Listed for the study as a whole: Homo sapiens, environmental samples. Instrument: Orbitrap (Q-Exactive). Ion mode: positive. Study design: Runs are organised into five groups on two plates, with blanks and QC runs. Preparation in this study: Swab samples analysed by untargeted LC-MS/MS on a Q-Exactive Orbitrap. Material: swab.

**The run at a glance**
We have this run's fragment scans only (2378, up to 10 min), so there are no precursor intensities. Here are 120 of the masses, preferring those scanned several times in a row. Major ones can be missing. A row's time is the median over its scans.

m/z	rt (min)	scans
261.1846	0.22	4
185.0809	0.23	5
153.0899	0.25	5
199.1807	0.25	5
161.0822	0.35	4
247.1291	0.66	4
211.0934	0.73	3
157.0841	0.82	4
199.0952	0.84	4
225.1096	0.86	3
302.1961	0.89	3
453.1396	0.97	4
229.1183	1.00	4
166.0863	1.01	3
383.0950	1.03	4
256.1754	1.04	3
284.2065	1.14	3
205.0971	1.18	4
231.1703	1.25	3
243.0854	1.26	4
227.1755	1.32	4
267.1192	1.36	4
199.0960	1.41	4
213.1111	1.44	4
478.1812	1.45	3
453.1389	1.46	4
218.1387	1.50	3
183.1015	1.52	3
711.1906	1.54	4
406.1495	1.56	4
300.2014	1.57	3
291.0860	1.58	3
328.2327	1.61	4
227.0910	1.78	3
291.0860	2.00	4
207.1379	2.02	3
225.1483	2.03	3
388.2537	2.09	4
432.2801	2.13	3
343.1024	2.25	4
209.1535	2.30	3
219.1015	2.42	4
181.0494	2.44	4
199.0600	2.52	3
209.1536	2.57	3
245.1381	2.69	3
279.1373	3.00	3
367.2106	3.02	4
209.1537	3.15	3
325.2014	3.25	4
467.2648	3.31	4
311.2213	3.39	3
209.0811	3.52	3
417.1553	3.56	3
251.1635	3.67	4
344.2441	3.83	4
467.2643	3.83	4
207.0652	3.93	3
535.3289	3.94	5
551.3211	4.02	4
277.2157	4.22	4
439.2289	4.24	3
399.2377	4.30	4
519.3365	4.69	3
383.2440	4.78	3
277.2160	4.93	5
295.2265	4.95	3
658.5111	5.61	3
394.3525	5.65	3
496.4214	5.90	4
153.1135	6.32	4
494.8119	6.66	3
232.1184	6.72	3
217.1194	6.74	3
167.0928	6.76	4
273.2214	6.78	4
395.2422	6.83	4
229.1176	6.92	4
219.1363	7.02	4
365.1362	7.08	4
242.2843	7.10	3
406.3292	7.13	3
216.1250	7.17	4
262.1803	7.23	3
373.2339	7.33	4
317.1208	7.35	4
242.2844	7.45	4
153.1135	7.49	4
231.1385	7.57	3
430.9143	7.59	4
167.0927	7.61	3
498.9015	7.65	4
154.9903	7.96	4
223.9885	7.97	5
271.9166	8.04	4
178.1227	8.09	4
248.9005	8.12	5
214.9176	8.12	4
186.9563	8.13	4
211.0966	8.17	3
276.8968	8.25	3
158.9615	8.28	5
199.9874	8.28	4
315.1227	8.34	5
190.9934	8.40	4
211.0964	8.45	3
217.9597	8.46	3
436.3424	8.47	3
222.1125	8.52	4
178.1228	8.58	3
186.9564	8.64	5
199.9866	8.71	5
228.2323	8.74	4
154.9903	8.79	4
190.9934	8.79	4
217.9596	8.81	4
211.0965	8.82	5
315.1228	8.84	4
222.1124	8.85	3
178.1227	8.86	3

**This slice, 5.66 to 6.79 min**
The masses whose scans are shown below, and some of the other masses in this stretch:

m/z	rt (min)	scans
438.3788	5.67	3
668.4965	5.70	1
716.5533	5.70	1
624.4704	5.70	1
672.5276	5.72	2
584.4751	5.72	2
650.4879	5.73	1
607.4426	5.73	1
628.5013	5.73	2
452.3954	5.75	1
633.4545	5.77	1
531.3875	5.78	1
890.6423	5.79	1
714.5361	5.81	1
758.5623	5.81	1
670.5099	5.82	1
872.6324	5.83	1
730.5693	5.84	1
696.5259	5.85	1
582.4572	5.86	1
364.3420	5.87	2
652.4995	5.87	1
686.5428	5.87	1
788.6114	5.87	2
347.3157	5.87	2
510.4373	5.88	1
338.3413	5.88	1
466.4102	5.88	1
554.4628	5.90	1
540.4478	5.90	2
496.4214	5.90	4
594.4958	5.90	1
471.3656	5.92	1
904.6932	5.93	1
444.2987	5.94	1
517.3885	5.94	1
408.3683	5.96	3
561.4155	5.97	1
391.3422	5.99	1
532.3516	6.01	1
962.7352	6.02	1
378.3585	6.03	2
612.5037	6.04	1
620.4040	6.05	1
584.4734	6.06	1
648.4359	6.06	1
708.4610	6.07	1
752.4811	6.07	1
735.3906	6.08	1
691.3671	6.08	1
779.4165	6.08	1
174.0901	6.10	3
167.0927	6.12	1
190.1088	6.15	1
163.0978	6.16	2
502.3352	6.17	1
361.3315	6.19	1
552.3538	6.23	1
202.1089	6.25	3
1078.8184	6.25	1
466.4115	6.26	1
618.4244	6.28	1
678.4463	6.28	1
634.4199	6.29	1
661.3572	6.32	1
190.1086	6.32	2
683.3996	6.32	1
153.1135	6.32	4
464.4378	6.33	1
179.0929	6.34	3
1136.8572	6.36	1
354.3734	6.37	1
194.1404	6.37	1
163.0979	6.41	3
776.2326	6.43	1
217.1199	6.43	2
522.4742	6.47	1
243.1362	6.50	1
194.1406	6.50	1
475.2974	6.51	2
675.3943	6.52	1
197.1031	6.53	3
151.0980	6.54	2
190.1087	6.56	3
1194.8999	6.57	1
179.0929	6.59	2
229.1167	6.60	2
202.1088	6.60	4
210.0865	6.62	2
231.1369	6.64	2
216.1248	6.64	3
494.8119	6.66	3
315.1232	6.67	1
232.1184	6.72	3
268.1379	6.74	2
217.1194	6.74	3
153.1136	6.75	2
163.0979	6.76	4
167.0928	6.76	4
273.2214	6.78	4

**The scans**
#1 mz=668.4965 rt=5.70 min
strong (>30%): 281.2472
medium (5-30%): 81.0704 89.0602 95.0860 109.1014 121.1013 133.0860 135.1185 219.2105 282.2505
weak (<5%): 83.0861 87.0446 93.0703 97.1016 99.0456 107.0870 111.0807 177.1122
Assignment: Likely formula C34H66O11 ([M+NH4]+, ion C34H70NO11+). Estimated probability 0.78.
Peaks:
281.2472 C18H33O2+
219.2105 C16H27+
177.1122 C8H17O4+
133.0860 C6H13O3+
121.1013 C9H13+
111.0807 C7H11O+
109.1014 C8H13+
95.0860 C7H11+
93.0703 C7H9+
89.0602 C4H9O2+
87.0446 C4H7O2+
83.0861 C6H11+
81.0704 C6H9+
Ranked candidates for C34H66O11 [M+NH4]+:
CCCCCCC=CCCCCCCCC(=O)OCCOCCOCCOCCOCCOCCOCCOCCOCCO (in silico) 20%
something else 80%

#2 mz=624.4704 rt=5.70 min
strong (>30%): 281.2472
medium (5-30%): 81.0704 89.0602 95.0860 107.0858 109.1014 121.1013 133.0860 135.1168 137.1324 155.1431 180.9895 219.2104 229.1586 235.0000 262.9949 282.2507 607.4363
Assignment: Likely formula C32H62O10 ([M+NH4]+, ion C32H66NO10+). This scan alone may not settle the call. Estimated probability 0.72.
Peaks:
281.2472 C18H33O2+
229.1586 C16H21O+
219.2104 C16H27+
155.1431 C10H19O+
137.1324 C10H17+
135.1168 C10H15+
133.0860 C6H13O3+
121.1013 C9H13+
109.1014 C8H13+
107.0858 C8H11+
95.0860 C7H11+
89.0602 C4H9O2+
81.0704 C6H9+
Ranked candidates for C32H62O10 [M+NH4]+:
CCCCCCC=CCCCCCCCC(=O)OCCOCCOCCOCCOCCOCCOCCOCCO (in silico) 14%
something else 86%

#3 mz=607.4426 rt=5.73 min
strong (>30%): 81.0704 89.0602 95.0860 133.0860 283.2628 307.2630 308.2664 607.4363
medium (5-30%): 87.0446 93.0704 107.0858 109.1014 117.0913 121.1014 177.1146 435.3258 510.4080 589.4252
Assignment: Comes out with scan 2, and together they fit one molecule, C32H62O10, as [M+NH4]+ there and [M+H]+ here. Going by this scan only: Low-mass fragments fit 133.0860 C6H13O3+, 121.1014 C9H13+, 117.0913 C6H13O2+, 109.1014 C8H13+, 107.0858 C8H11+, 95.0860 C7H11+, 93.0704 C7H9+, 89.0602 C4H9O2+, 87.0446 C4H7O2+, 81.0704 C6H9+. Possible markers: 133.0860 (polyethylene glycol unit), 89.0602 (polyethylene glycol unit). No formula scored well. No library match.

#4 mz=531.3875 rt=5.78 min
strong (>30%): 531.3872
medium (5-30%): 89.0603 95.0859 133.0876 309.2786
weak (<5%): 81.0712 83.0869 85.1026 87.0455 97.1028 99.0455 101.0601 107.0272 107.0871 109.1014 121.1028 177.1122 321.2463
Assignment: Ion formula C27H56NaO8+; adduct and structure open. This ion alone may not settle the call.

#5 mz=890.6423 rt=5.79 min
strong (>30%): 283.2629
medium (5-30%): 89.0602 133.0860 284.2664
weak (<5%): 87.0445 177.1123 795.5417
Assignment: [M+NH4]+ of C44H88O16; probably CCCCCCCCCCCCCCCC(=O)OCCOCCOCCOCCOCCOCCOCCOCCOCCOCCOCCOCCOCCOCCO or a near isomer. Estimated probability 0.73.
Peaks:
283.2629 C18H35O2+
133.0860 C6H13O3+
89.0602 C4H9O2+
87.0445 C4H7O2+

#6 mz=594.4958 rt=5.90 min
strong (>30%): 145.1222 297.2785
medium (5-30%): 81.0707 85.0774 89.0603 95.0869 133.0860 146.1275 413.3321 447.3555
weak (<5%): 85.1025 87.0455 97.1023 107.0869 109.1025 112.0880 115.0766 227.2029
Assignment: Low-mass fragments fit 133.0860 C6H13O3+, 89.0603 C4H9O2+, 81.0707 C6H9+. Possible markers: 89.0603 (polyethylene glycol unit). Ranked ion formulas (unconfirmed): C32H68NO8+ 0.30. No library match.

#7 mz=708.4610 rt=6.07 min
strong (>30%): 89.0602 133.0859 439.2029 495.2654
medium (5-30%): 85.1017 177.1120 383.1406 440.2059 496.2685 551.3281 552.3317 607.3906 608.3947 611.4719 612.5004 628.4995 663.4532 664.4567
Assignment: Low-mass fragments fit 89.0602 C4H9O2+, 85.1017 C6H13+. Possible markers: 89.0602 (polyethylene glycol unit). No formula scored well. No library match.

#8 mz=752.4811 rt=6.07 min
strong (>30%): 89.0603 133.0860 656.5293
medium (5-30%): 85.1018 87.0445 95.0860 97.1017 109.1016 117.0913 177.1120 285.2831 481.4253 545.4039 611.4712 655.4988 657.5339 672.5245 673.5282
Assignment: Tentatively CCCCCCCCCCCCCCOCCOCCOCCOCCOCCOCCOCCOCCOCCOCCOS(=O)(=O)O or a related isomer (C34H70O14S, [M+NH4]+). Estimated probability 0.52.
Peaks:
655.4988 C34H71O11+ (H3NO3S lost)
611.4712 C32H67O10+
177.1120 C8H17O4+
133.0860 C6H13O3+
117.0913 C6H13O2+
109.1016 C8H13+
97.1017 C7H13+
95.0860 C7H11+
89.0603 C4H9O2+
87.0445 C4H7O2+
85.1018 C6H13+

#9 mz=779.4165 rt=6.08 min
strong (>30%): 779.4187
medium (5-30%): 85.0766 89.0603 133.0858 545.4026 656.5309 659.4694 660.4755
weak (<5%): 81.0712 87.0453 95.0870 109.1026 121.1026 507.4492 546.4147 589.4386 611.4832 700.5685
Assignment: Elutes with scan 8, and the two masses fit one molecule, C34H70O14S, as [M+NH4]+ there and [M+2Na-H]+ here. From this scan alone: Low-mass fragments fit 89.0603 C4H9O2+, 85.0766 C4H9N2+. Possible markers: 89.0603 (polyethylene glycol unit). No formula scored well. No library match.

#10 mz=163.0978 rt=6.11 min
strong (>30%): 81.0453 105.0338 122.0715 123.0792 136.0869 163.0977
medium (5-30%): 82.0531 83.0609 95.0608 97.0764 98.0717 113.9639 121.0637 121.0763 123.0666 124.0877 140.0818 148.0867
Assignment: Ion formula C8H11N4+; adduct and structure open. Estimated probability 1.00.
Peaks:
163.0977 precursor
136.0869 C7H10N3+ (HCN lost)
124.0877 C6H10N3+ (C2HN lost)
122.0715 C6H8N3+ (C2H3N lost)
121.0763 C7H9N2+ (CH2N2 lost)
98.0717 C4H8N3+ (C4H3N lost)
97.0764 C5H9N2+ (C3H2N2 lost)
95.0608 C5H7N2+ (C3H4N2 lost)
83.0609 C4H7N2+ (C4H4N2 lost)
81.0453 C4H5N2+ (C4H6N2 lost)

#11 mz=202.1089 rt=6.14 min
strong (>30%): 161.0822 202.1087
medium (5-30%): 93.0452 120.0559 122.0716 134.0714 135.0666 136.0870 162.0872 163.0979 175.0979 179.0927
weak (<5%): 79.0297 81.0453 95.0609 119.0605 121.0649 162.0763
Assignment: Ion formula C10H12N5+; adduct and structure open. Estimated probability 0.99.
Peaks:
202.1087 precursor
175.0979 C9H11N4+ (HCN lost)
163.0979 C8H11N4+ (C2HN lost)
161.0822 C8H9N4+ (C2H3N lost)
136.0870 C7H10N3+ (C3H2N2 lost)
135.0666 C6H7N4+ (C4H5N lost)
134.0714 C7H8N3+ (C3H4N2 lost)
122.0716 C6H8N3+ (C4H4N2 lost)
120.0559 C6H6N3+ (C4H6N2 lost)
95.0609 C5H7N2+
93.0452 C5H5N2+
79.0297 C4H3N2+

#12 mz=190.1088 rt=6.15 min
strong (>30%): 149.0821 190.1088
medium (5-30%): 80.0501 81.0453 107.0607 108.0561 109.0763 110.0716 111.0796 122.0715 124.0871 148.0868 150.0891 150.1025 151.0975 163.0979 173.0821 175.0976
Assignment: Ion formula C9H12N5+; adduct and structure open. Estimated probability 0.97.
Peaks:
190.1088 precursor
173.0821 C9H9N4+ (NH3 lost)
163.0979 C8H11N4+ (HCN lost)
151.0975 C7H11N4+ (C2HN lost)
150.1025 C8H12N3+ (CN2 lost)
150.0891 C7H10N4+•
149.0821 C7H9N4+ (C2H3N lost)
148.0868 C8H10N3+ (CH2N2 lost)
124.0871 C6H10N3+ (C3H2N2 lost)
122.0715 C6H8N3+ (C3H4N2 lost)
110.0716 C5H8N3+ (C4H4N2 lost)
109.0763 C6H9N2+ (C3H3N3 lost)
108.0561 C5H6N3+ (C4H6N2 lost)
107.0607 C6H7N2+ (C3H5N3 lost)
81.0453 C4H5N2+
80.0501 C5H6N+

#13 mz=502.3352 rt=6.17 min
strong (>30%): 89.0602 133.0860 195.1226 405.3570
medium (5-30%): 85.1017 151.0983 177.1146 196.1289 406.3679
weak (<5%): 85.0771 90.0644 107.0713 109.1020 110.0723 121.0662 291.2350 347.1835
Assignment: Best ion formula, uncertain: C22H44N7O6+. This spectrum alone may not be enough to confirm it. Estimated probability 0.66.
Peaks:
195.1226 C8H19O5+
151.0983 C7H11N4+
85.1017 C6H13+

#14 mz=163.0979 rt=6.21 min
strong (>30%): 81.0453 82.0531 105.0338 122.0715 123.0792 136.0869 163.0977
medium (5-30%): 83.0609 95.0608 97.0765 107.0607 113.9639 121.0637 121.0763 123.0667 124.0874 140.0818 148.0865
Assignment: Ion formula C8H11N4+; adduct and structure open. Estimated probability 1.00.
Peaks:
163.0977 precursor
136.0869 C7H10N3+ (HCN lost)
124.0874 C6H10N3+ (C2HN lost)
122.0715 C6H8N3+ (C2H3N lost)
121.0763 C7H9N2+ (CH2N2 lost)
107.0607 C6H7N2+ (C2H4N2 lost)
97.0765 C5H9N2+ (C3H2N2 lost)
95.0608 C5H7N2+ (C3H4N2 lost)
83.0609 C4H7N2+ (C4H4N2 lost)
81.0453 C4H5N2+ (C4H6N2 lost)

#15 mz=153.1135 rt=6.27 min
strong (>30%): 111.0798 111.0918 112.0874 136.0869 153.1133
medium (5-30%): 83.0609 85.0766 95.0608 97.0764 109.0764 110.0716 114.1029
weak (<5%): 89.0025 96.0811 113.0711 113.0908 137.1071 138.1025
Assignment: Ion formula C7H13N4+; adduct and structure open. Estimated probability 1.00.
Peaks:
153.1133 precursor
136.0869 C7H10N3+ (NH3 lost)
114.1029 C5H12N3+ (C2HN lost)
112.0874 C5H10N3+ (C2H3N lost)
111.0918 C6H11N2+ (CH2N2 lost)
110.0716 C5H8N3+ (C2H5N lost)
109.0764 C6H9N2+ (CH4N2 lost)
97.0764 C5H9N2+ (C2H4N2 lost)
95.0608 C5H7N2+ (C2H6N2 lost)
85.0766 C4H9N2+ (C3H4N2 lost)
83.0609 C4H7N2+ (C3H6N2 lost)

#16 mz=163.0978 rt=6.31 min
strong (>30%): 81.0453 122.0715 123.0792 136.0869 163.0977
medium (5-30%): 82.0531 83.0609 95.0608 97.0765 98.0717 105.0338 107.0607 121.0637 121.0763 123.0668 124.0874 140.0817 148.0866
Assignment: Ion formula C8H11N4+; adduct and structure open. Estimated probability 1.00.
Peaks:
163.0977 precursor
136.0869 C7H10N3+ (HCN lost)
124.0874 C6H10N3+ (C2HN lost)
122.0715 C6H8N3+ (C2H3N lost)
121.0763 C7H9N2+ (CH2N2 lost)
107.0607 C6H7N2+ (C2H4N2 lost)
98.0717 C4H8N3+ (C4H3N lost)
97.0765 C5H9N2+ (C3H2N2 lost)
95.0608 C5H7N2+ (C3H4N2 lost)
83.0609 C4H7N2+ (C4H4N2 lost)
81.0453 C4H5N2+ (C4H6N2 lost)

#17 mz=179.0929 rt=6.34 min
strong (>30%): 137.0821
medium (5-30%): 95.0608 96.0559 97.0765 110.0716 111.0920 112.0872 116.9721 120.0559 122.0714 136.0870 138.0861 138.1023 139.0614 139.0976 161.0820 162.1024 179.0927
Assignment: Ion formula C8H11N4O+; adduct and structure open. Estimated probability 0.96.
Peaks:
179.0927 precursor
161.0820 C8H9N4+ (H2O lost)
139.0614 C5H7N4O+ (C3H4 lost)
137.0821 C6H9N4+ (C2H2O lost)
136.0870 C7H10N3+ (HNCO lost)
122.0714 C6H8N3+ (C2H3NO lost)
120.0559 C6H6N3+ (C2H5NO lost)
112.0872 C5H10N3+ (C3HNO lost)
111.0920 C6H11N2+ (C2N2O lost)
110.0716 C5H8N3+ (C3H3NO lost)
97.0765 C5H9N2+ (C3H2N2O lost)
96.0559 C4H6N3+ (C4H5NO lost)
95.0608 C5H7N2+ (C3H4N2O lost)

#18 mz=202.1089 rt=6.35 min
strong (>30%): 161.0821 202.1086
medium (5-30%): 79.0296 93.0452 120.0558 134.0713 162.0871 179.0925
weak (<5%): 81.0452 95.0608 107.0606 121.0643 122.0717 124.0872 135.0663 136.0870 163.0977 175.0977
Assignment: Ion formula C10H12N5+; adduct and structure open. Estimated probability 0.99.
Peaks:
202.1086 precursor
175.0977 C9H11N4+ (HCN lost)
163.0977 C8H11N4+ (C2HN lost)
161.0821 C8H9N4+ (C2H3N lost)
136.0870 C7H10N3+ (C3H2N2 lost)
135.0663 C6H7N4+ (C4H5N lost)
134.0713 C7H8N3+ (C3H4N2 lost)
122.0717 C6H8N3+ (C4H4N2 lost)
120.0558 C6H6N3+ (C4H6N2 lost)
95.0608 C5H7N2+
93.0452 C5H5N2+
79.0296 C4H3N2+

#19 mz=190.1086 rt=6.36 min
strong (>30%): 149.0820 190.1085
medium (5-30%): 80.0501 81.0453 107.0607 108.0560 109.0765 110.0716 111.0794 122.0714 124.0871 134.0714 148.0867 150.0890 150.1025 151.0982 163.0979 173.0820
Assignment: Ion formula C9H12N5+; adduct and structure open. Estimated probability 0.97.
Peaks:
190.1085 precursor
173.0820 C9H9N4+ (NH3 lost)
163.0979 C8H11N4+ (HCN lost)
151.0982 C7H11N4+ (C2HN lost)
150.1025 C8H12N3+ (CN2 lost)
149.0820 C7H9N4+ (C2H3N lost)
148.0867 C8H10N3+ (CH2N2 lost)
134.0714 C7H8N3+ (C2H4N2 lost)
124.0871 C6H10N3+ (C3H2N2 lost)
122.0714 C6H8N3+ (C3H4N2 lost)
110.0716 C5H8N3+ (C4H4N2 lost)
109.0765 C6H9N2+ (C3H3N3 lost)
108.0560 C5H6N3+ (C4H6N2 lost)
107.0607 C6H7N2+ (C3H5N3 lost)
81.0453 C4H5N2+
80.0501 C5H6N+

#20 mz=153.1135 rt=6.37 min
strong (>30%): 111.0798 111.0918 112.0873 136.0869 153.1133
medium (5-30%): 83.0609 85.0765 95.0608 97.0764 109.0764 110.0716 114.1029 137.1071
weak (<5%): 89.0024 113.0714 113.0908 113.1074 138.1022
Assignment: Ion formula C7H13N4+; adduct and structure open. Estimated probability 1.00.
Peaks:
153.1133 precursor
136.0869 C7H10N3+ (NH3 lost)
114.1029 C5H12N3+ (C2HN lost)
112.0873 C5H10N3+ (C2H3N lost)
111.0918 C6H11N2+ (CH2N2 lost)
110.0716 C5H8N3+ (C2H5N lost)
109.0764 C6H9N2+ (CH4N2 lost)
97.0764 C5H9N2+ (C2H4N2 lost)
95.0608 C5H7N2+ (C2H6N2 lost)
85.0765 C4H9N2+ (C3H4N2 lost)
83.0609 C4H7N2+ (C3H6N2 lost)

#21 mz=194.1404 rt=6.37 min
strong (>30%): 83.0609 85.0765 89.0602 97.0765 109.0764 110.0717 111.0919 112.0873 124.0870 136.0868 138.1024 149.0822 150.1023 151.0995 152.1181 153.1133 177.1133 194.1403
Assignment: Ion formula C9H16N5+; adduct and structure open. Estimated probability 1.00.
Peaks:
194.1403 precursor
153.1133 C7H13N4+ (C2H3N lost)
152.1181 C8H14N3+ (CH2N2 lost)
150.1023 C8H12N3+ (CH4N2 lost)
149.0822 C7H9N4+ (C2H7N lost)
138.1024 C7H12N3+ (C2H4N2 lost)
136.0868 C7H10N3+ (C2H6N2 lost)
124.0870 C6H10N3+ (C3H6N2 lost)
112.0873 C5H10N3+ (C4H6N2 lost)
111.0919 C6H11N2+ (C3H5N3 lost)
110.0717 C5H8N3+ (C4H8N2 lost)
109.0764 C6H9N2+ (C3H7N3 lost)
97.0765 C5H9N2+ (C4H7N3 lost)
85.0765 C4H9N2+
83.0609 C4H7N2+

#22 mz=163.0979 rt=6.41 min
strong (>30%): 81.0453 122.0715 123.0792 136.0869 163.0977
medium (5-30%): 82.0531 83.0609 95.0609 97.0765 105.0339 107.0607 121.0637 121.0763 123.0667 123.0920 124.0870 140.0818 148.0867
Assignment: Ion formula C8H11N4+; adduct and structure open. Estimated probability 1.00.
Peaks:
163.0977 precursor
136.0869 C7H10N3+ (HCN lost)
124.0870 C6H10N3+ (C2HN lost)
122.0715 C6H8N3+ (C2H3N lost)
121.0763 C7H9N2+ (CH2N2 lost)
107.0607 C6H7N2+ (C2H4N2 lost)
97.0765 C5H9N2+ (C3H2N2 lost)
95.0609 C5H7N2+ (C3H4N2 lost)
83.0609 C4H7N2+ (C4H4N2 lost)
81.0453 C4H5N2+ (C4H6N2 lost)

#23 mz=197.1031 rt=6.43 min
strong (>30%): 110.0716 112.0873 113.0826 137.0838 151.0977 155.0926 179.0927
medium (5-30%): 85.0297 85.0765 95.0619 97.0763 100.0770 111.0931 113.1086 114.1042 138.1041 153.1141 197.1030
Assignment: Likely formula C8H12N4O2 ([M+H]+, ion C8H13N4O2+). Estimated probability 0.84.
Peaks:
197.1030 precursor
179.0927 C8H11N4O+ (H2O lost)
155.0926 C6H11N4O+ (C2H2O lost)
153.1141 C7H13N4+ (CO2 lost)
151.0977 C7H11N4+ (CH2O2 lost)
113.0826 C4H9N4+ (C4H4O2 lost)
112.0873 C5H10N3+ (C3H3NO2 lost)
110.0716 C5H8N3+ (C3H5NO2 lost)
97.0763 C5H9N2+
85.0765 C4H9N2+
Ranked candidates for C8H12N4O2 [M+H]+:
2-acetamido-3-(1H-imidazol-5-yl)propanamide, CC(=O)NC(Cc1cnc[nH]1)C(N)=O 9%
N-acetyl-2-amino-3-(1H-imidazol-5-yl)propanamide, CC(=O)NC(=O)C(N)Cc1cnc[nH]1 6%
CC(=N)NC(Cc1cnc[nH]1)C(=O)O (in silico) 3%
something else 82%

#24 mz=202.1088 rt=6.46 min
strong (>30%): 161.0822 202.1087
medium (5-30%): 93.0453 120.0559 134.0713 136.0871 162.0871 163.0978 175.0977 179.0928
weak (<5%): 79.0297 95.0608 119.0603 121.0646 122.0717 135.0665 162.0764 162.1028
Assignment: Ion formula C10H12N5+; adduct and structure open. Estimated probability 0.99.
Peaks:
202.1087 precursor
175.0977 C9H11N4+ (HCN lost)
163.0978 C8H11N4+ (C2HN lost)
161.0822 C8H9N4+ (C2H3N lost)
136.0871 C7H10N3+ (C3H2N2 lost)
135.0665 C6H7N4+ (C4H5N lost)
134.0713 C7H8N3+ (C3H4N2 lost)
122.0717 C6H8N3+ (C4H4N2 lost)
120.0559 C6H6N3+ (C4H6N2 lost)
93.0453 C5H5N2+

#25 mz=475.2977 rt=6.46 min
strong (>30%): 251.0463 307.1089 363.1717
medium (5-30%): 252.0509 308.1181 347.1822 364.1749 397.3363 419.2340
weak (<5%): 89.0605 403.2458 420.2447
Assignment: Likely formula C28H43O4P ([M+H]+, ion C28H44O4P+). Estimated probability 0.90. Class: Organic phosphoric acids and derivatives.
Peaks:
419.2340 C24H36O4P+ (C4H8 lost)
363.1717 C20H28O4P+
308.1181 C16H21O4P+•
307.1089 C16H20O4P+
251.0463 C12H12O4P+

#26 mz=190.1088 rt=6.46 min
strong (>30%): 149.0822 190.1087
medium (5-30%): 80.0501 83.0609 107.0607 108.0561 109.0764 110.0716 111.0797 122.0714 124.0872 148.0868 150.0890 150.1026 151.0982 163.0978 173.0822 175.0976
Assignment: Ion formula C9H12N5+; adduct and structure open. Estimated probability 0.97.
Peaks:
190.1087 precursor
173.0822 C9H9N4+ (NH3 lost)
163.0978 C8H11N4+ (HCN lost)
151.0982 C7H11N4+ (C2HN lost)
150.1026 C8H12N3+ (CN2 lost)
149.0822 C7H9N4+ (C2H3N lost)
148.0868 C8H10N3+ (CH2N2 lost)
124.0872 C6H10N3+ (C3H2N2 lost)
122.0714 C6H8N3+ (C3H4N2 lost)
110.0716 C5H8N3+ (C4H4N2 lost)
109.0764 C6H9N2+ (C3H3N3 lost)
108.0561 C5H6N3+ (C4H6N2 lost)
107.0607 C6H7N2+ (C3H5N3 lost)
83.0609 C4H7N2+
80.0501 C5H6N+

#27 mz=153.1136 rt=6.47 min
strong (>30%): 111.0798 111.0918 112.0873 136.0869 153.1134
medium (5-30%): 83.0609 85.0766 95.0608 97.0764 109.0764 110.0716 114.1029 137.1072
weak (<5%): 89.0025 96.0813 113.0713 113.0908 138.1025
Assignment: Ion formula C7H13N4+; adduct and structure open. Estimated probability 1.00.
Peaks:
153.1134 precursor
136.0869 C7H10N3+ (NH3 lost)
114.1029 C5H12N3+ (C2HN lost)
112.0873 C5H10N3+ (C2H3N lost)
111.0918 C6H11N2+ (CH2N2 lost)
110.0716 C5H8N3+ (C2H5N lost)
109.0764 C6H9N2+ (CH4N2 lost)
97.0764 C5H9N2+ (C2H4N2 lost)
95.0608 C5H7N2+ (C2H6N2 lost)
85.0766 C4H9N2+ (C3H4N2 lost)
83.0609 C4H7N2+ (C3H6N2 lost)

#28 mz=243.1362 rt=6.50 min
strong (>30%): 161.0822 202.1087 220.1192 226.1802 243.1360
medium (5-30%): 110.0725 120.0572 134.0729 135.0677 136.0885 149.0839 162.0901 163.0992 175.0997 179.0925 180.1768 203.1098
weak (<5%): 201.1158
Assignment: Ion formula C12H15N6+; adduct and structure open. This ion alone may not settle the call. Estimated probability 0.92.
Peaks:
243.1360 precursor
202.1087 C10H12N5+ (C2H3N lost)
161.0822 C8H9N4+ (C4H6N2 lost)

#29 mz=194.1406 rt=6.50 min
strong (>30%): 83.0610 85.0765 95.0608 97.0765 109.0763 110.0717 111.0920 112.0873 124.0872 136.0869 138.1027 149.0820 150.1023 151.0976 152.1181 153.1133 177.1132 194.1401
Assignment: Ion formula C9H16N5+; adduct and structure open. Estimated probability 0.99.
Peaks:
194.1401 precursor
153.1133 C7H13N4+ (C2H3N lost)
152.1181 C8H14N3+ (CH2N2 lost)
151.0976 C7H11N4+ (C2H5N lost)
150.1023 C8H12N3+ (CH4N2 lost)
149.0820 C7H9N4+ (C2H7N lost)
138.1027 C7H12N3+ (C2H4N2 lost)
136.0869 C7H10N3+ (C2H6N2 lost)
124.0872 C6H10N3+ (C3H6N2 lost)
112.0873 C5H10N3+ (C4H6N2 lost)
111.0920 C6H11N2+ (C3H5N3 lost)
110.0717 C5H8N3+ (C4H8N2 lost)
109.0763 C6H9N2+ (C3H7N3 lost)
97.0765 C5H9N2+ (C4H7N3 lost)
95.0608 C5H7N2+ (C4H9N3 lost)
85.0765 C4H9N2+
83.0610 C4H7N2+

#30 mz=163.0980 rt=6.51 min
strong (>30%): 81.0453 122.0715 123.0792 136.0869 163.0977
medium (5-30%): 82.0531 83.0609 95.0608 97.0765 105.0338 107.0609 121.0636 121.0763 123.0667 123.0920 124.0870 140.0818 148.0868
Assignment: Ion formula C8H11N4+; adduct and structure open. Estimated probability 1.00.
Peaks:
163.0977 precursor
136.0869 C7H10N3+ (HCN lost)
124.0870 C6H10N3+ (C2HN lost)
122.0715 C6H8N3+ (C2H3N lost)
121.0763 C7H9N2+ (CH2N2 lost)
107.0609 C6H7N2+ (C2H4N2 lost)
97.0765 C5H9N2+ (C3H2N2 lost)
95.0608 C5H7N2+ (C3H4N2 lost)
83.0609 C4H7N2+ (C4H4N2 lost)
81.0453 C4H5N2+ (C4H6N2 lost)

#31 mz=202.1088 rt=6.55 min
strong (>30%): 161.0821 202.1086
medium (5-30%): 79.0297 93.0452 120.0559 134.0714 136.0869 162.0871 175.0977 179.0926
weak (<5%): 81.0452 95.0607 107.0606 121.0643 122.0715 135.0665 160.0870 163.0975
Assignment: Ion formula C10H12N5+; adduct and structure open. Estimated probability 0.99.
Peaks:
202.1086 precursor
175.0977 C9H11N4+ (HCN lost)
163.0975 C8H11N4+ (C2HN lost)
161.0821 C8H9N4+ (C2H3N lost)
136.0869 C7H10N3+ (C3H2N2 lost)
134.0714 C7H8N3+ (C3H4N2 lost)
122.0715 C6H8N3+ (C4H4N2 lost)
120.0559 C6H6N3+ (C4H6N2 lost)
93.0452 C5H5N2+
79.0297 C4H3N2+

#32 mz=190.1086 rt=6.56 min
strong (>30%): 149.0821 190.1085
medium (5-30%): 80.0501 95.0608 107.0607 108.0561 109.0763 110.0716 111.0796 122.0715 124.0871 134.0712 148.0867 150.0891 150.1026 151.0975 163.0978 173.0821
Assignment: Ion formula C9H12N5+; adduct and structure open. Estimated probability 0.97.
Peaks:
190.1085 precursor
173.0821 C9H9N4+ (NH3 lost)
163.0978 C8H11N4+ (HCN lost)
151.0975 C7H11N4+ (C2HN lost)
150.1026 C8H12N3+ (CN2 lost)
150.0891 C7H10N4+•
149.0821 C7H9N4+ (C2H3N lost)
148.0867 C8H10N3+ (CH2N2 lost)
134.0712 C7H8N3+ (C2H4N2 lost)
124.0871 C6H10N3+ (C3H2N2 lost)
122.0715 C6H8N3+ (C3H4N2 lost)
110.0716 C5H8N3+ (C4H4N2 lost)
109.0763 C6H9N2+ (C3H3N3 lost)
108.0561 C5H6N3+ (C4H6N2 lost)
107.0607 C6H7N2+ (C3H5N3 lost)
95.0608 C5H7N2+ (C4H5N3 lost)
80.0501 C5H6N+

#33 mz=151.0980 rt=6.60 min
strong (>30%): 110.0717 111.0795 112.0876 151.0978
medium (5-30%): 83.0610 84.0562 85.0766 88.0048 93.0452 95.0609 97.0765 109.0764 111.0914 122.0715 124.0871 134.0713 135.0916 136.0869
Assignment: Ion formula C7H11N4+; adduct and structure open. Possibly formed in the source. Estimated probability 0.99.
Peaks:
151.0978 precursor
134.0713 C7H8N3+ (NH3 lost)
124.0871 C6H10N3+ (HCN lost)
122.0715 C6H8N3+ (CH3N lost)
112.0876 C5H10N3+ (C2HN lost)
111.0914 C6H11N2+ (CN2 lost)
110.0717 C5H8N3+ (C2H3N lost)
109.0764 C6H9N2+ (CH2N2 lost)
97.0765 C5H9N2+ (C2H2N2 lost)
95.0609 C5H7N2+ (C2H4N2 lost)
93.0452 C5H5N2+ (C2H6N2 lost)
85.0766 C4H9N2+ (C3H2N2 lost)
84.0562 C3H6N3+ (C4H5N lost)
83.0610 C4H7N2+ (C3H4N2 lost)

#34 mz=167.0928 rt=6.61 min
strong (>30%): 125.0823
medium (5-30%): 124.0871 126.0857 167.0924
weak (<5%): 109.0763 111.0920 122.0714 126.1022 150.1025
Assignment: Ion formula C7H11N4O+; adduct and structure open. Estimated probability 0.98. Class: Organonitrogen compounds.
Peaks:
167.0924 precursor
125.0823 C5H9N4+ (C2H2O lost)
124.0871 C6H10N3+ (HNCO lost)
109.0763 C6H9N2+ (CH2N2O lost)

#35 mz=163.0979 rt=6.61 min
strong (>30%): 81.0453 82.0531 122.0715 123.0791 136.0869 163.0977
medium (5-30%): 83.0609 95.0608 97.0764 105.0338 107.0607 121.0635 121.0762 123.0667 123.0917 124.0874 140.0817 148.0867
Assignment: Ion formula C8H11N4+; adduct and structure open. Estimated probability 1.00.
Peaks:
163.0977 precursor
136.0869 C7H10N3+ (HCN lost)
124.0874 C6H10N3+ (C2HN lost)
122.0715 C6H8N3+ (C2H3N lost)
121.0762 C7H9N2+ (CH2N2 lost)
107.0607 C6H7N2+ (C2H4N2 lost)
97.0764 C5H9N2+ (C3H2N2 lost)
95.0608 C5H7N2+ (C3H4N2 lost)
83.0609 C4H7N2+ (C4H4N2 lost)
81.0453 C4H5N2+ (C4H6N2 lost)

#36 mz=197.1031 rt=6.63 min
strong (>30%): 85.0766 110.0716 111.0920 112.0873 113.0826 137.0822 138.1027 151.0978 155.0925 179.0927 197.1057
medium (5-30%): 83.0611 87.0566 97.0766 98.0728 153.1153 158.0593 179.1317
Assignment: Likely formula C8H12N4O2 ([M+H]+, ion C8H13N4O2+). Estimated probability 0.84.
Peaks:
197.1057 precursor
179.0927 C8H11N4O+ (H2O lost)
155.0925 C6H11N4O+ (C2H2O lost)
151.0978 C7H11N4+ (CH2O2 lost)
138.1027 C7H12N3+ (CHNO2 lost)
137.0822 C6H9N4+ (C2H4O2 lost)
113.0826 C4H9N4+ (C4H4O2 lost)
112.0873 C5H10N3+ (C3H3NO2 lost)
111.0920 C6H11N2+ (C2H2N2O2 lost)
110.0716 C5H8N3+ (C3H5NO2 lost)
97.0766 C5H9N2+
85.0766 C4H9N2+
83.0611 C4H7N2+
Ranked candidates for C8H12N4O2 [M+H]+:
2-acetamido-3-(1H-imidazol-5-yl)propanamide, CC(=O)NC(Cc1cnc[nH]1)C(N)=O 9%
N-acetyl-2-amino-3-(1H-imidazol-5-yl)propanamide, CC(=O)NC(=O)C(N)Cc1cnc[nH]1 6%
CC(=N)NC(Cc1cnc[nH]1)C(=O)O (in silico) 3%
something else 82%

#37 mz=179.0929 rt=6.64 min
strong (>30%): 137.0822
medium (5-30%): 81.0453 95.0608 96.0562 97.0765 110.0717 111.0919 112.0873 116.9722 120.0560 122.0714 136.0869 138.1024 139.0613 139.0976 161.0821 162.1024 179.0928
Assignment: Ion formula C8H11N4O+; adduct and structure open. Estimated probability 0.96.
Peaks:
179.0928 precursor
161.0821 C8H9N4+ (H2O lost)
139.0613 C5H7N4O+ (C3H4 lost)
137.0822 C6H9N4+ (C2H2O lost)
136.0869 C7H10N3+ (HNCO lost)
122.0714 C6H8N3+ (C2H3NO lost)
120.0560 C6H6N3+ (C2H5NO lost)
112.0873 C5H10N3+ (C3HNO lost)
111.0919 C6H11N2+ (C2N2O lost)
110.0717 C5H8N3+ (C3H3NO lost)
97.0765 C5H9N2+ (C3H2N2O lost)
96.0562 C4H6N3+ (C4H5NO lost)
95.0608 C5H7N2+ (C3H4N2O lost)
81.0453 C4H5N2+ (C4H6N2O lost)

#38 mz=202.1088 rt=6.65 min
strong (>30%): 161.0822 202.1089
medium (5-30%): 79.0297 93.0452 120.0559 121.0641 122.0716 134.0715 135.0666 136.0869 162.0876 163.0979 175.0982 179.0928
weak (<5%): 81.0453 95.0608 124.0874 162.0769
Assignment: Ion formula C10H12N5+; adduct and structure open. Estimated probability 0.99.
Peaks:
202.1089 precursor
175.0982 C9H11N4+ (HCN lost)
163.0979 C8H11N4+ (C2HN lost)
162.0769 C7H8N5+ (C3H4 lost)
161.0822 C8H9N4+ (C2H3N lost)
136.0869 C7H10N3+ (C3H2N2 lost)
135.0666 C6H7N4+ (C4H5N lost)
134.0715 C7H8N3+ (C3H4N2 lost)
124.0874 C6H10N3+ (C4H2N2 lost)
122.0716 C6H8N3+ (C4H4N2 lost)
120.0559 C6H6N3+ (C4H6N2 lost)
95.0608 C5H7N2+
93.0452 C5H5N2+
79.0297 C4H3N2+

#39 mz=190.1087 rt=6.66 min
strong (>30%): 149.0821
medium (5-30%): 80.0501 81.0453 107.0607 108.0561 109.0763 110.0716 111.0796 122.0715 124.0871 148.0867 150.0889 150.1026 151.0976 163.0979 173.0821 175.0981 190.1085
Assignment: Ion formula C9H12N5+; adduct and structure open. Estimated probability 0.97.
Peaks:
190.1085 precursor
173.0821 C9H9N4+ (NH3 lost)
163.0979 C8H11N4+ (HCN lost)
151.0976 C7H11N4+ (C2HN lost)
150.1026 C8H12N3+ (CN2 lost)
149.0821 C7H9N4+ (C2H3N lost)
148.0867 C8H10N3+ (CH2N2 lost)
124.0871 C6H10N3+ (C3H2N2 lost)
122.0715 C6H8N3+ (C3H4N2 lost)
110.0716 C5H8N3+ (C4H4N2 lost)
109.0763 C6H9N2+ (C3H3N3 lost)
108.0561 C5H6N3+ (C4H6N2 lost)
107.0607 C6H7N2+ (C3H5N3 lost)
81.0453 C4H5N2+
80.0501 C5H6N+

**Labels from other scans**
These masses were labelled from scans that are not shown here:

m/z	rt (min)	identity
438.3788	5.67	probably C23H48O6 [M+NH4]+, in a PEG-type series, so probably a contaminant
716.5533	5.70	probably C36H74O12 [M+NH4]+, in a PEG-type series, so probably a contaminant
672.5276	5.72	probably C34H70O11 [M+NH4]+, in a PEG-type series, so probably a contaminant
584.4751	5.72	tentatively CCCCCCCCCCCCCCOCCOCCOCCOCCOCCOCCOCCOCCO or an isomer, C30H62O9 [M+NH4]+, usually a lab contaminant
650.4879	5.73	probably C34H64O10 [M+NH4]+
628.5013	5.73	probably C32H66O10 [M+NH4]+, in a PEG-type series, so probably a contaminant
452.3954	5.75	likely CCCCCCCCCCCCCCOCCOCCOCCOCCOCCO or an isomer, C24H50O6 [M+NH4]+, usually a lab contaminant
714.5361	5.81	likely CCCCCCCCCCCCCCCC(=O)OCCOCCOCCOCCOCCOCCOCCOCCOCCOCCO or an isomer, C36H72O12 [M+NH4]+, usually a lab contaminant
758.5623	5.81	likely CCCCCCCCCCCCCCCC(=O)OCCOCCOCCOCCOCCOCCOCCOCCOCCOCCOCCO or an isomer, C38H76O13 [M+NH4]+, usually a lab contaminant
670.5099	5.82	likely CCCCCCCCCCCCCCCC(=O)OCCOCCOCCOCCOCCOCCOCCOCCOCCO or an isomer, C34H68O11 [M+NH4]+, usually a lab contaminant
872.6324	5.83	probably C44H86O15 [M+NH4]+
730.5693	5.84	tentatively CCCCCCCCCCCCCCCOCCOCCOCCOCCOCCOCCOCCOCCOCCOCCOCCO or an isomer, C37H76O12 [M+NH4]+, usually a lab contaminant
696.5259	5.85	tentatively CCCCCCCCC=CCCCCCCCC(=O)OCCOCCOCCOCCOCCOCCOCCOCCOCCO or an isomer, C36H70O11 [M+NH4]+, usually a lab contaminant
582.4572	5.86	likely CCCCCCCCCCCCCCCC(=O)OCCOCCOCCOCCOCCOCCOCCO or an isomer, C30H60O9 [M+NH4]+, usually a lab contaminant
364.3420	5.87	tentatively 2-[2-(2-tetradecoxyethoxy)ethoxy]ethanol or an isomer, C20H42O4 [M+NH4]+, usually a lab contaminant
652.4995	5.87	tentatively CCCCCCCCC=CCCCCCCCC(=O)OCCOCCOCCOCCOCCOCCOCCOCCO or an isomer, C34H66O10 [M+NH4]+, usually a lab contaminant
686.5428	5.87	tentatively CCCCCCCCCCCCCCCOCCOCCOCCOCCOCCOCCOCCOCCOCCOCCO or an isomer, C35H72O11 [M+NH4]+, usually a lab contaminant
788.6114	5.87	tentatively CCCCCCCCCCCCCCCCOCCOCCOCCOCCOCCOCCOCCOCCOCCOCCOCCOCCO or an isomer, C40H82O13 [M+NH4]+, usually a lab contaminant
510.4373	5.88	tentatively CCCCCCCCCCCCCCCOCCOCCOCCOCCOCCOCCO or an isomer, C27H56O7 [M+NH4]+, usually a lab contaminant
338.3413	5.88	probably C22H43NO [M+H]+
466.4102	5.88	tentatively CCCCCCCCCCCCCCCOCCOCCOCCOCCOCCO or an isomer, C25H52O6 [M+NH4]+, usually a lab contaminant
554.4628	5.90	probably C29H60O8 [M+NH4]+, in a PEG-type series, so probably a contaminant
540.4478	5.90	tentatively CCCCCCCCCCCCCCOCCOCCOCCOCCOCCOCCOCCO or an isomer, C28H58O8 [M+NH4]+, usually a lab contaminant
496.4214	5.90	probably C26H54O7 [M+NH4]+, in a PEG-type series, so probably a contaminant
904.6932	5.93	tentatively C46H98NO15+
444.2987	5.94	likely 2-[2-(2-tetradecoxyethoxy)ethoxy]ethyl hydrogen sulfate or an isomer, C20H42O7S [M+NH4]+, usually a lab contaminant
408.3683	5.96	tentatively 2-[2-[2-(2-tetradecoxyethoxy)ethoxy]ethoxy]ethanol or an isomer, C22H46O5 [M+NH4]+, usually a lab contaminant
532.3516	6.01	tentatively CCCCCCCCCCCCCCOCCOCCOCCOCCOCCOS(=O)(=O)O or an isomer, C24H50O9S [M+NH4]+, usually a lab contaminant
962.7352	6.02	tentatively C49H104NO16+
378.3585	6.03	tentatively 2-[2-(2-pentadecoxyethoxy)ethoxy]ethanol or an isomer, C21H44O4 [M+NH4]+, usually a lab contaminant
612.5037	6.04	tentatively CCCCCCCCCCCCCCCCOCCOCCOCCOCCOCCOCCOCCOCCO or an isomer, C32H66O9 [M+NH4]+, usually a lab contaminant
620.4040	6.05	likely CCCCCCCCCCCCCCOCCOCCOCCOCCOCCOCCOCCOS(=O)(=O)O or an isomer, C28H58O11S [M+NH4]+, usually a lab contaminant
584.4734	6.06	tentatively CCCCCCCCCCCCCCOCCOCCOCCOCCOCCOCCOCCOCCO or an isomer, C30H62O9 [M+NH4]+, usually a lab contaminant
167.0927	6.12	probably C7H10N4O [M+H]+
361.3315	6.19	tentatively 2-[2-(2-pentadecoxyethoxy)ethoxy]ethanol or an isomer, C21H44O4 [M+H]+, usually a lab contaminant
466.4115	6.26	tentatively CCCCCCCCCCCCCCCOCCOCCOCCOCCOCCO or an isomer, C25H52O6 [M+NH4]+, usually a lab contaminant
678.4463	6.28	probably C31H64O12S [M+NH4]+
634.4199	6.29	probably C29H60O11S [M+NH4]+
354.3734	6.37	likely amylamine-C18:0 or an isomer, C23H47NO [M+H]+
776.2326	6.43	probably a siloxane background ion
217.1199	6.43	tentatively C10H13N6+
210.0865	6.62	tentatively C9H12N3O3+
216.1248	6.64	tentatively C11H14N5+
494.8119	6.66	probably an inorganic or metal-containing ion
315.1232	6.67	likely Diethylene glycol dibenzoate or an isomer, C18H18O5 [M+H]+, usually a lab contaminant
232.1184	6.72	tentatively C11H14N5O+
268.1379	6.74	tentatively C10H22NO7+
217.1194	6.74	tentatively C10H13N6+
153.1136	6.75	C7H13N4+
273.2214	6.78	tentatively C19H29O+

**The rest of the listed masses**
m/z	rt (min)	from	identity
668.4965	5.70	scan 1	probably C34H66O11 [M+NH4]+
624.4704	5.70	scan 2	probably C32H62O10 [M+NH4]+
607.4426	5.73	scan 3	unknown
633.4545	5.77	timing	probably [M+Na]+ of the molecule that gives 628.5013 (C32H66O10), in a PEG-type series, so probably a contaminant
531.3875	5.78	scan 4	probably C27H56NaO8+
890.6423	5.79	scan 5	likely CCCCCCCCCCCCCCCC(=O)OCCOCCOCCOCCOCCOCCOCCOCCOCCOCCOCCOCCOCCOCCO or an isomer, C44H88O16 [M+NH4]+, usually a lab contaminant
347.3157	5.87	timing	probably [M+H]+ of the molecule that gives 364.3420 (tentatively 2-[2-(2-tetradecoxyethoxy)ethoxy]ethanol or an isomer), usually a lab contaminant
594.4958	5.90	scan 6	unknown
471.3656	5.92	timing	probably [M+Na]+ of the molecule that gives 466.4102 (tentatively CCCCCCCCCCCCCCCOCCOCCOCCOCCOCCO or an isomer), usually a lab contaminant
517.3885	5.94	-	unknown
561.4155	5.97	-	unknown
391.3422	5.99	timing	probably [M+H]+ of the molecule that gives 408.3683 (C22H46O5), usually a lab contaminant
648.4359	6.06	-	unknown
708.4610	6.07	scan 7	unknown
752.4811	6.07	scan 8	tentatively CCCCCCCCCCCCCCOCCOCCOCCOCCOCCOCCOCCOCCOCCOCCOS(=O)(=O)O or an isomer, C34H70O14S [M+NH4]+, usually a lab contaminant
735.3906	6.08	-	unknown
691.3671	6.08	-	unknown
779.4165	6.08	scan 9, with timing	probably [M+2Na-H]+ of the molecule that gives 752.4811 (C34H70O14S), usually a lab contaminant
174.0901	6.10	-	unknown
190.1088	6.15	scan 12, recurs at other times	C9H12N5+ (perhaps background, or a peak's tail)
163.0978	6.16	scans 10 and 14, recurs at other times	C8H11N4+ (perhaps background, or a peak's tail)
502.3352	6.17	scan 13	tentatively C22H44N7O6+
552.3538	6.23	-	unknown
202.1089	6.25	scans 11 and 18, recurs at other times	C10H12N5+ (perhaps background, or a peak's tail)
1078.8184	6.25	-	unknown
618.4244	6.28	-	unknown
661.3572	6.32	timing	probably [M+2Na-H]+ of the molecule that gives 634.4199 (C29H60O11S)
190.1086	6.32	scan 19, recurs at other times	C9H12N5+ (perhaps background, or a peak's tail)
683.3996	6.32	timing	probably [M+Na]+ of the molecule that gives 678.4463 (C31H64O12S)
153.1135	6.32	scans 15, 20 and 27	C7H13N4+
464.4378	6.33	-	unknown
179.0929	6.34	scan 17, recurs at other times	C8H11N4O+ (perhaps background, or a peak's tail)
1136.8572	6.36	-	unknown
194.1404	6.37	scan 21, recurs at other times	C9H16N5+ (perhaps background, or a peak's tail)
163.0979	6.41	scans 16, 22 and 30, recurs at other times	C8H11N4+ (perhaps background, or a peak's tail)
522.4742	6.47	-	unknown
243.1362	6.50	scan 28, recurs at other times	probably C12H15N6+ (perhaps background, or a peak's tail)
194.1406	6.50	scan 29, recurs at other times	C9H16N5+ (perhaps background, or a peak's tail)
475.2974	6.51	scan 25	probably C28H43O4P [M+H]+
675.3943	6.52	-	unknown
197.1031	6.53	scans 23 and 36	probably C8H12N4O2 [M+H]+
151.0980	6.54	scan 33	C7H11N4+
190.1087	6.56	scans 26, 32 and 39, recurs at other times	C9H12N5+ (perhaps background, or a peak's tail)
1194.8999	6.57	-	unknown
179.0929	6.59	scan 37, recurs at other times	C8H11N4O+ (perhaps background, or a peak's tail)
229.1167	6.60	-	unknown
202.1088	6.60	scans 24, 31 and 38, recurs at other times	C10H12N5+ (perhaps background, or a peak's tail)
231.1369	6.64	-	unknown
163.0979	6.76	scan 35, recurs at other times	C8H11N4+ (perhaps background, or a peak's tail)
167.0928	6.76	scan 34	C7H11N4O+

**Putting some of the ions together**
- At 5.73 min, 2 masses probably come from one molecule, C32H66O10, in a PEG-type series, so probably a contaminant: 628.5013 [M+NH4]+ and 633.4545 [M+Na]+.
- At 5.87 min, 2 masses probably come from one molecule, tentatively 2-[2-(2-tetradecoxyethoxy)ethoxy]ethanol or an isomer (C20H42O4), usually a lab contaminant: 364.3420 [M+NH4]+ and 347.3157 [M+H]+.
- At 5.88 min, 2 masses probably come from one molecule, tentatively CCCCCCCCCCCCCCCOCCOCCOCCOCCOCCO or an isomer (C25H52O6), usually a lab contaminant: 466.4102 [M+NH4]+ and 471.3656 [M+Na]+.
- At 5.96 min, 2 masses probably come from one molecule, tentatively 2-[2-[2-(2-tetradecoxyethoxy)ethoxy]ethoxy]ethanol or an isomer (C22H46O5), usually a lab contaminant: 408.3683 [M+NH4]+ and 391.3422 [M+H]+.
- At 6.07 min, 2 masses probably come from one molecule, tentatively CCCCCCCCCCCCCCOCCOCCOCCOCCOCCOCCOCCOCCOCCOCCOS(=O)(=O)O or an isomer (C34H70O14S), usually a lab contaminant: 752.4811 [M+NH4]+ and 779.4165 [M+2Na-H]+.
- At 6.28 min, 2 masses probably come from one molecule, C31H64O12S: 678.4463 [M+NH4]+ and 683.3996 [M+Na]+.
- At 6.29 min, 2 masses probably come from one molecule, C29H60O11S: 634.4199 [M+NH4]+ and 661.3572 [M+2Na-H]+.